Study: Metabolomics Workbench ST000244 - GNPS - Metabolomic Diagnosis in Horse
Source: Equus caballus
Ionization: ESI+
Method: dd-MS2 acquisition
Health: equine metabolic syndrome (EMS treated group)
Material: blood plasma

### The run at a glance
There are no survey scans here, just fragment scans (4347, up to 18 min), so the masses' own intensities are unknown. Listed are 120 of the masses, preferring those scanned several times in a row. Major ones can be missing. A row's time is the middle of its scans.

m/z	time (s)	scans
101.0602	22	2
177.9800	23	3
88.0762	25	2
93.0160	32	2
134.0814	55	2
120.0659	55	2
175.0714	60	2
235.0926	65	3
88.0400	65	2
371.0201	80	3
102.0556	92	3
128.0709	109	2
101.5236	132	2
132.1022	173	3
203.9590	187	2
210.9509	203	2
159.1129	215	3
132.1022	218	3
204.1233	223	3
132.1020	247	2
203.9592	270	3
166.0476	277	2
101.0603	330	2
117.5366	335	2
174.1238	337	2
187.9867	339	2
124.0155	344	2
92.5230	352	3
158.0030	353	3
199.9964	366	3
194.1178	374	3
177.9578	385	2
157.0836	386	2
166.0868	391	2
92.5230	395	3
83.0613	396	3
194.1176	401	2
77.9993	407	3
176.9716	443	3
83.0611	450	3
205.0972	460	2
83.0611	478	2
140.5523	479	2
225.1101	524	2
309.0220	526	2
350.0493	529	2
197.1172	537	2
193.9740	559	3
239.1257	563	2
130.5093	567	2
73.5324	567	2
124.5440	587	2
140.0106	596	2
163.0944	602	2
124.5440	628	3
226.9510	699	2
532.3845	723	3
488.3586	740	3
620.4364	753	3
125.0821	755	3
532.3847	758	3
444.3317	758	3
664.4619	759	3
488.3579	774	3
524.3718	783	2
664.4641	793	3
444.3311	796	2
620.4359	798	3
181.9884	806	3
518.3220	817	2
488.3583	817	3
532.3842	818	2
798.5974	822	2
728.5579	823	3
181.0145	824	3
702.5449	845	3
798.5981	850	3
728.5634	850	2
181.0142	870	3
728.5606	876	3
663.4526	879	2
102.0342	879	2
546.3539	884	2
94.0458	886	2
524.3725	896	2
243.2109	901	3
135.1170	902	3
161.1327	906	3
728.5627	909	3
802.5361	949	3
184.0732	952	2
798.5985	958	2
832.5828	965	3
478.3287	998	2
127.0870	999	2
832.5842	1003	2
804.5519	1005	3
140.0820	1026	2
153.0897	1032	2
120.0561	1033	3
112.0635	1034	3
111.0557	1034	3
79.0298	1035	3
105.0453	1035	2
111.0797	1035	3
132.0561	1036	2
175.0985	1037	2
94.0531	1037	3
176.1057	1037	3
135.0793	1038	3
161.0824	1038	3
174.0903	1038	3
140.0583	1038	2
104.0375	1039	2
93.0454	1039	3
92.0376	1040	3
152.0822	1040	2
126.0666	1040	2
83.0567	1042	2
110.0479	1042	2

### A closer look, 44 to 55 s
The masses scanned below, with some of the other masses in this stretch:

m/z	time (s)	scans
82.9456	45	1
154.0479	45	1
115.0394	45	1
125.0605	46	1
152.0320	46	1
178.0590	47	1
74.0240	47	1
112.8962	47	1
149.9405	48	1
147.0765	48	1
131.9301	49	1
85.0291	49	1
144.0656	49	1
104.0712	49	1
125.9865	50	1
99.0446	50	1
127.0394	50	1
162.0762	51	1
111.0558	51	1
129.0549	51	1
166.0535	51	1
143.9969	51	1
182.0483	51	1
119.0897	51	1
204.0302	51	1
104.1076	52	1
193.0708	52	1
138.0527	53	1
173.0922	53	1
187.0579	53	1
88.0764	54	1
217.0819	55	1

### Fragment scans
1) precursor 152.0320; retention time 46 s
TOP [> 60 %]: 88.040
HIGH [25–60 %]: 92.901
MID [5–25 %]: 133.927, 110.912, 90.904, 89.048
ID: The ion is C5H7NNaO3+. Another ion of the same compound would help confirm this.
Assigned peaks:
  88.040 = C3H6NO2+ (C2HNaO lost)

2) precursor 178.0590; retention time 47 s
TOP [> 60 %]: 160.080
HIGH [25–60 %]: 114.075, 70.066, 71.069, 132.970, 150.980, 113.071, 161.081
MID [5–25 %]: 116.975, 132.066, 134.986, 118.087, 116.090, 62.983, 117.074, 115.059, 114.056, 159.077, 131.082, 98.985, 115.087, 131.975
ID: Best ion formula, uncertain: C6H9N3NaO2+. The call may need more than this one scan. Some main peaks are unassigned, so the spectrum may be mixed.

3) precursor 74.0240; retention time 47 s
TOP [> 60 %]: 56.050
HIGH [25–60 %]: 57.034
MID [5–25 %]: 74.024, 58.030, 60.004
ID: The ion is C2H4NO2+. May be an in-source fragment.

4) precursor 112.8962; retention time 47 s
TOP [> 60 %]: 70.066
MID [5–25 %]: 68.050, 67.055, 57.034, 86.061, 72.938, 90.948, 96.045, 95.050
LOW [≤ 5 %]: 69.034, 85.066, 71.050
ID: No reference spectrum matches. Formula: undetermined.

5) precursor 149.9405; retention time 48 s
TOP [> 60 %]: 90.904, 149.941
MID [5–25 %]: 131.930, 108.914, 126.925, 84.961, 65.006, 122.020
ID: Likely inorganic or metal-containing ion.

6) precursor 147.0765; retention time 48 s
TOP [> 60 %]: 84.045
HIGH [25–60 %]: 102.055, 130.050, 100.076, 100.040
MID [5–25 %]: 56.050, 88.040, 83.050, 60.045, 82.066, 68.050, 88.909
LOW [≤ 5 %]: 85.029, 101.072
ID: Likely Glutamine, NC(=O)CCC(N)C(=O)O (C5H10N2O3, [M+H]+).
Chance of each structure for C5H10N2O3 [M+H]+:
  Glutamine, NC(=O)CCC(N)C(=O)O (0.83)
  something else (0.17)
Assigned peaks:
  130.050 = C5H8NO3+ (NH3 lost)
  102.055 = C4H8NO2+ (CH3NO lost)
  101.072 = C4H9N2O+ (CH2O2 lost)
  100.040 = C4H6NO2+ (CH5NO lost)
  88.040 = C3H6NO2+ (C2H5NO lost)
  85.029 = C4H5O2+ (CH6N2O lost)
  84.045 = C4H6NO+ (CH5NO2 lost)
  68.050 = C4H6N+ (CH5NO3 lost)
  60.045 = C2H6NO+ (C3H5NO2 lost)
  56.050 = C3H6N+ (C2H5NO3 lost)

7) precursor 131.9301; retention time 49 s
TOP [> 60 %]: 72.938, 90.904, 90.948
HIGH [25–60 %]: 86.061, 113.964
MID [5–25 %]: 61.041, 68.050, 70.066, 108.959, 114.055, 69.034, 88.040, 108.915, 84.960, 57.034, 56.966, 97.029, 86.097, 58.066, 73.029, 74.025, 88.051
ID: Reads as iron adduct ion (FeC2H3NCl+).

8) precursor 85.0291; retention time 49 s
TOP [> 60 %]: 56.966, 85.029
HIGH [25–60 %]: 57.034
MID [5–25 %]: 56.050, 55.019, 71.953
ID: C4H5O2+; most likely C4H4O2 as [M+H]+. No structure assigned.

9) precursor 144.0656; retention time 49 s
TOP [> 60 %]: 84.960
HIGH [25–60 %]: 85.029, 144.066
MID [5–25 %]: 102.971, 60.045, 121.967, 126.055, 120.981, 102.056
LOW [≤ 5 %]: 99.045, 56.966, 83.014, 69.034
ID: The ion is C6H10NO3+. Another ion of the same compound would help confirm this. Some main peaks are unassigned, so the spectrum may be mixed.

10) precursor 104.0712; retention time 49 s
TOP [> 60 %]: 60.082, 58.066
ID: C4H10NO2+; most likely C4H9NO2 as [M+H]+. No structure assigned.
Assigned peaks:
  60.082 = C3H10N+ (CO2 lost)
  58.066 = C3H8N+ (CH2O2 lost)

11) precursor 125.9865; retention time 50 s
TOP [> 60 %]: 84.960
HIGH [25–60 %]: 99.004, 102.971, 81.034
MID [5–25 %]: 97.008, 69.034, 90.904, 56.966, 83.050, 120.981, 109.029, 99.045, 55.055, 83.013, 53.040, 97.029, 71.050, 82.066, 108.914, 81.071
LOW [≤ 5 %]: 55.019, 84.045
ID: Likely inorganic or metal-containing ion. This scan alone may not settle the call.

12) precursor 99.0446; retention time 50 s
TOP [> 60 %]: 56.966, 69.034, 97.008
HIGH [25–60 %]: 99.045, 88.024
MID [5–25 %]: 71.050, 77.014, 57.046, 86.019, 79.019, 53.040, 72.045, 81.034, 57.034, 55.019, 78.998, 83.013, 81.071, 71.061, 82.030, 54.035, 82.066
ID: Best ion formula, uncertain: C5H7O2+.

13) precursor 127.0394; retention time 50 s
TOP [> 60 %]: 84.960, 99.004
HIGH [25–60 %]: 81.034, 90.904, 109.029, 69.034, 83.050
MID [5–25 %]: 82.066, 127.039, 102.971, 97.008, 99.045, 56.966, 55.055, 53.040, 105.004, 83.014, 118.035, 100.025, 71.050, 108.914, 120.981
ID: Best ion formula, uncertain: C6H7O3+. Some main peaks are unassigned, so the spectrum may be mixed.

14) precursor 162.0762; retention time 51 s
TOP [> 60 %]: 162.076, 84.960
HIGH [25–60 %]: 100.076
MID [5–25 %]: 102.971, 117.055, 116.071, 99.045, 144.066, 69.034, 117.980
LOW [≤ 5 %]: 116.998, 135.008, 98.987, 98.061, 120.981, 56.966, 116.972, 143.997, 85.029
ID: The ion is C6H12NO4+.
Assigned peaks:
  162.076 = C6H12NO4+ (precursor)
  144.066 = C6H10NO3+ (H2O lost)
  117.055 = C5H9O3+ (CH3NO lost)
  116.071 = C5H10NO2+ (CH2O2 lost)
  100.076 = C5H10NO+ (CH2O3 lost)
  99.045 = C5H7O2+ (CH5NO2 lost)
  98.061 = C5H8NO+ (CH2O2 + H2O lost)
  85.029 = C4H5O2+ (C2H7NO2 lost)
  69.034 = C4H5O+ (C2H7NO3 lost)

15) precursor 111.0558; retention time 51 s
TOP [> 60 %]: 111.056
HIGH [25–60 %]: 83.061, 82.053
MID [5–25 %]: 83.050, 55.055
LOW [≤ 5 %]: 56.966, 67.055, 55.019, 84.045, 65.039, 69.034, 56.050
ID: Likely Imidazole-4-acetaldehyde, O=CCc1c[nH]cn1 (C5H6N2O, [M+H]+).
Chance of each structure for C5H6N2O [M+H]+:
  Imidazole-4-acetaldehyde, O=CCc1c[nH]cn1 (0.71)
  1,2-dihydropyrazine-2-carbaldehyde, O=CC1C=NC=CN1 (0.04)
  something else (0.25)
Assigned peaks:
  111.056 = C5H7N2O+ (precursor)
  84.045 = C4H6NO+ (HCN lost)
  83.061 = C4H7N2+ (CO lost)
  69.034 = C4H5O+ (CH2N2 lost)
  56.050 = C3H6N+ (C2HNO lost)
  55.055 = C4H7+ (CN2O lost)
  55.019 = C3H3O+ (C2H4N2 lost)

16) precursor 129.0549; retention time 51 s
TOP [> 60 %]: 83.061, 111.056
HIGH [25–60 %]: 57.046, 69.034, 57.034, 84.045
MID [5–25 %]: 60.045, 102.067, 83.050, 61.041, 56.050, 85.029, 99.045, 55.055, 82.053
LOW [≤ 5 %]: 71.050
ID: Best ion formula, uncertain: C6H9O3+. May be an in-source fragment. Some main peaks are unassigned, so the spectrum may be mixed.

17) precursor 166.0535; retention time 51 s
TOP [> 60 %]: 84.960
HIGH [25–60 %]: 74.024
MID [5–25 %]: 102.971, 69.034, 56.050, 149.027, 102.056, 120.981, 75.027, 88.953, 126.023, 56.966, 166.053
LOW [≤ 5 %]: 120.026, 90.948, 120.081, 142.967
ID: Likely Methionine sulfoxide, C[S+]([O-])CCC(N)C(=O)O (C5H11NO3S, [M+H]+).

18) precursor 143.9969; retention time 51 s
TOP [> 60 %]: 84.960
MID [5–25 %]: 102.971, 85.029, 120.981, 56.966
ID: Reads as calcium adduct ion (CaC4H5N2Na+).

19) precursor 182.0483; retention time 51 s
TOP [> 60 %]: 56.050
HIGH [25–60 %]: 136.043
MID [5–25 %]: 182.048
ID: Likely methionine sulfone, CS(=O)(=O)CCC(N)C(=O)O (C5H11NO4S, [M+H]+).
Chance of each structure for C5H11NO4S [M+H]+:
  methionine sulfone, CS(=O)(=O)CCC(N)C(=O)O (0.86)
  something else (0.14)
Assigned peaks:
  182.048 = C5H12NO4S+ (precursor)
  136.043 = C4H10NO2S+ (CH2O2 lost)
  56.050 = C3H6N+

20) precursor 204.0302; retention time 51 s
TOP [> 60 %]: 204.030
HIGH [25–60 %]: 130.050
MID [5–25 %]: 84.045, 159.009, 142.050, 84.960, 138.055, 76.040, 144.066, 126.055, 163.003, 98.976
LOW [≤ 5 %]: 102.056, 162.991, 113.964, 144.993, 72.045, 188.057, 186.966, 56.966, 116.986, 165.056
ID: Comes out with scan 19, and the two masses fit one molecule, C5H11NO4S, as [M+H]+ there and [M+Na]+ here. Likely methionine sulfone, CS(=O)(=O)CCC(N)C(=O)O (C5H11NO4S, [M+Na]+). Class: Carboxylic acids and derivatives. Another ion of the same compound would help confirm this.
Assigned peaks:
  204.030 = C5H11NNaO4S+ (precursor)
  163.003 = C3H8NaO4S+ (C2H3N lost)
  159.009 = C4H8NaO3S+ (CH3NO lost)
  144.993 = C3H6NaO3S+ (C2H5NO lost)
  130.050 = C5H8NO3+
  102.056 = C4H8NO2+
  98.976 = H3O4S+
  84.045 = C4H6NO+
  76.040 = C2H6NO2+
  72.045 = C3H6NO+

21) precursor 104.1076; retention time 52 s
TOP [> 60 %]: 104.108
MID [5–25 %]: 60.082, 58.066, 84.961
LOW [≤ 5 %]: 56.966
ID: Likely Choline, C[N+](C)(C)CCO (C5H14NO, [M]+). Class: Organonitrogen compounds.
Chance of each structure for C5H14NO [M]+:
  Choline, C[N+](C)(C)CCO (0.82)
  something else (0.18)
Assigned peaks:
  104.108 = C5H14NO+ (precursor)
  60.082 = C3H10N+ protonated trimethylamine
  58.066 = C3H8N+ dimethyliminium

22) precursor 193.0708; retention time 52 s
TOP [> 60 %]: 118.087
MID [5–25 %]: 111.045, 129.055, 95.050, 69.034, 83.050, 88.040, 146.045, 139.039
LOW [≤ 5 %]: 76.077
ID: The ion is C7H13O6+. Some main peaks are unassigned, so the spectrum may be mixed.

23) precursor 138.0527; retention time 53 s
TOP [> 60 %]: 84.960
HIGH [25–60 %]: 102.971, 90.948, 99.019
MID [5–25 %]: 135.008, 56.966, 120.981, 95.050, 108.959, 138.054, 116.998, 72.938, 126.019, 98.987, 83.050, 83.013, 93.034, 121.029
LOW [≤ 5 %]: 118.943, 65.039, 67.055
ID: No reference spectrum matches. Formula: undetermined.

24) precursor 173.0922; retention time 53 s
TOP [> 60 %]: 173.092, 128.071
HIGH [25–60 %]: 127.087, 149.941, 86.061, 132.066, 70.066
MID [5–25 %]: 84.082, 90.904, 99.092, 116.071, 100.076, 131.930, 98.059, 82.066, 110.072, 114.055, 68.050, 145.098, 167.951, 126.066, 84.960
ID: The ion is C7H13N2O3+.
Assigned peaks:
  173.092 = C7H13N2O3+ (precursor)
  145.098 = C6H13N2O2+ (CO lost)
  132.066 = C5H10NO3+ (C2H3N lost)
  128.071 = C6H10NO2+ (CH3NO lost)
  127.087 = C6H11N2O+ (CH2O2 lost)
  116.071 = C5H10NO2+ (C2H3NO lost)
  114.055 = C5H8NO2+ (C2H5NO lost)
  100.076 = C5H10NO+ (C2H3NO2 lost)
  99.092 = C5H11N2+ (C2H2O3 lost)
  98.059 = C5H8NO+ (C2H5NO2 lost)
  86.061 = C4H8NO+ (C3H5NO2 lost)
  84.082 = C5H10N+ (C2H3NO3 lost)
  82.066 = C5H8N+ (C2H5NO3 lost)
  70.066 = C4H8N+
  68.050 = C4H6N+

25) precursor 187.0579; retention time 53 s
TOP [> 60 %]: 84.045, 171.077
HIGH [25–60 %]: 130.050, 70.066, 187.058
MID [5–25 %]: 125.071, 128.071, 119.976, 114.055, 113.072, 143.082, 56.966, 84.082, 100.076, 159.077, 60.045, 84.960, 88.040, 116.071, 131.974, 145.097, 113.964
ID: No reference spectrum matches. Formula: undetermined. Small ions: 130.050 C5H8NO3+, 114.055 C5H8NO2+, 113.072 C5H9N2O+, 84.045 C4H6NO+.

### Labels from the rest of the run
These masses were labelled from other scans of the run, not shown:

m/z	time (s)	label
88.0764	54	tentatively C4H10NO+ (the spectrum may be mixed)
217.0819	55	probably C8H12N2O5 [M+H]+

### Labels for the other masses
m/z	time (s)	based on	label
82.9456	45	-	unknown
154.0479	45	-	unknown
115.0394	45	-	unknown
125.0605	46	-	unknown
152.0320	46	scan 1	probably C5H7NNaO3+
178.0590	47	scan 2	tentatively C6H9N3NaO2+ (the spectrum may be mixed)
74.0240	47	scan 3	probably C2H4NO2+
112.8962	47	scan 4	unknown
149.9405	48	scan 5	probably an inorganic or metal-containing ion
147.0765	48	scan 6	likely Glutamine, C5H10N2O3 [M+H]+
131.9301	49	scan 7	probably an iron adduct ion
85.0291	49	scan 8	probably C4H4O2 [M+H]+
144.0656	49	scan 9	probably C6H10NO3+ (the spectrum may be mixed)
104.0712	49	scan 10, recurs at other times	probably C4H9NO2 [M+H]+ (perhaps background, or a peak's tail)
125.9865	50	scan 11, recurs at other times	probably an inorganic or metal-containing ion (perhaps background, or a peak's tail)
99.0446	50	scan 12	tentatively C5H7O2+
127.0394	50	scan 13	tentatively C6H7O3+ (the spectrum may be mixed)
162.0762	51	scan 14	C6H12NO4+
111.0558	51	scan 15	likely Imidazole-4-acetaldehyde, C5H6N2O [M+H]+
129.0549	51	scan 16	tentatively C6H9O3+ (the spectrum may be mixed)
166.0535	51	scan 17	likely Methionine sulfoxide, C5H11NO3S [M+H]+
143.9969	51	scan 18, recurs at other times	probably a calcium adduct ion (perhaps background, or a peak's tail)
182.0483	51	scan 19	likely methionine sulfone, C5H11NO4S [M+H]+
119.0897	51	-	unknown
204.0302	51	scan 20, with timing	probably [M+Na]+ of the molecule that gives 182.0483 (likely methionine sulfone)
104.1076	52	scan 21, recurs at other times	likely Choline, C5H14NO [M]+ (perhaps background, or a peak's tail)
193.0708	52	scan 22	probably C7H13O6+ (the spectrum may be mixed)
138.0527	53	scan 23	unknown
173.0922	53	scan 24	C7H13N2O3+
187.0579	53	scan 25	unknown

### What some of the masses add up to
- At 51 s, 2 masses probably come from one molecule, likely methionine sulfone (C5H11NO4S): 182.0483 [M+H]+ and 204.0302 [M+Na]+.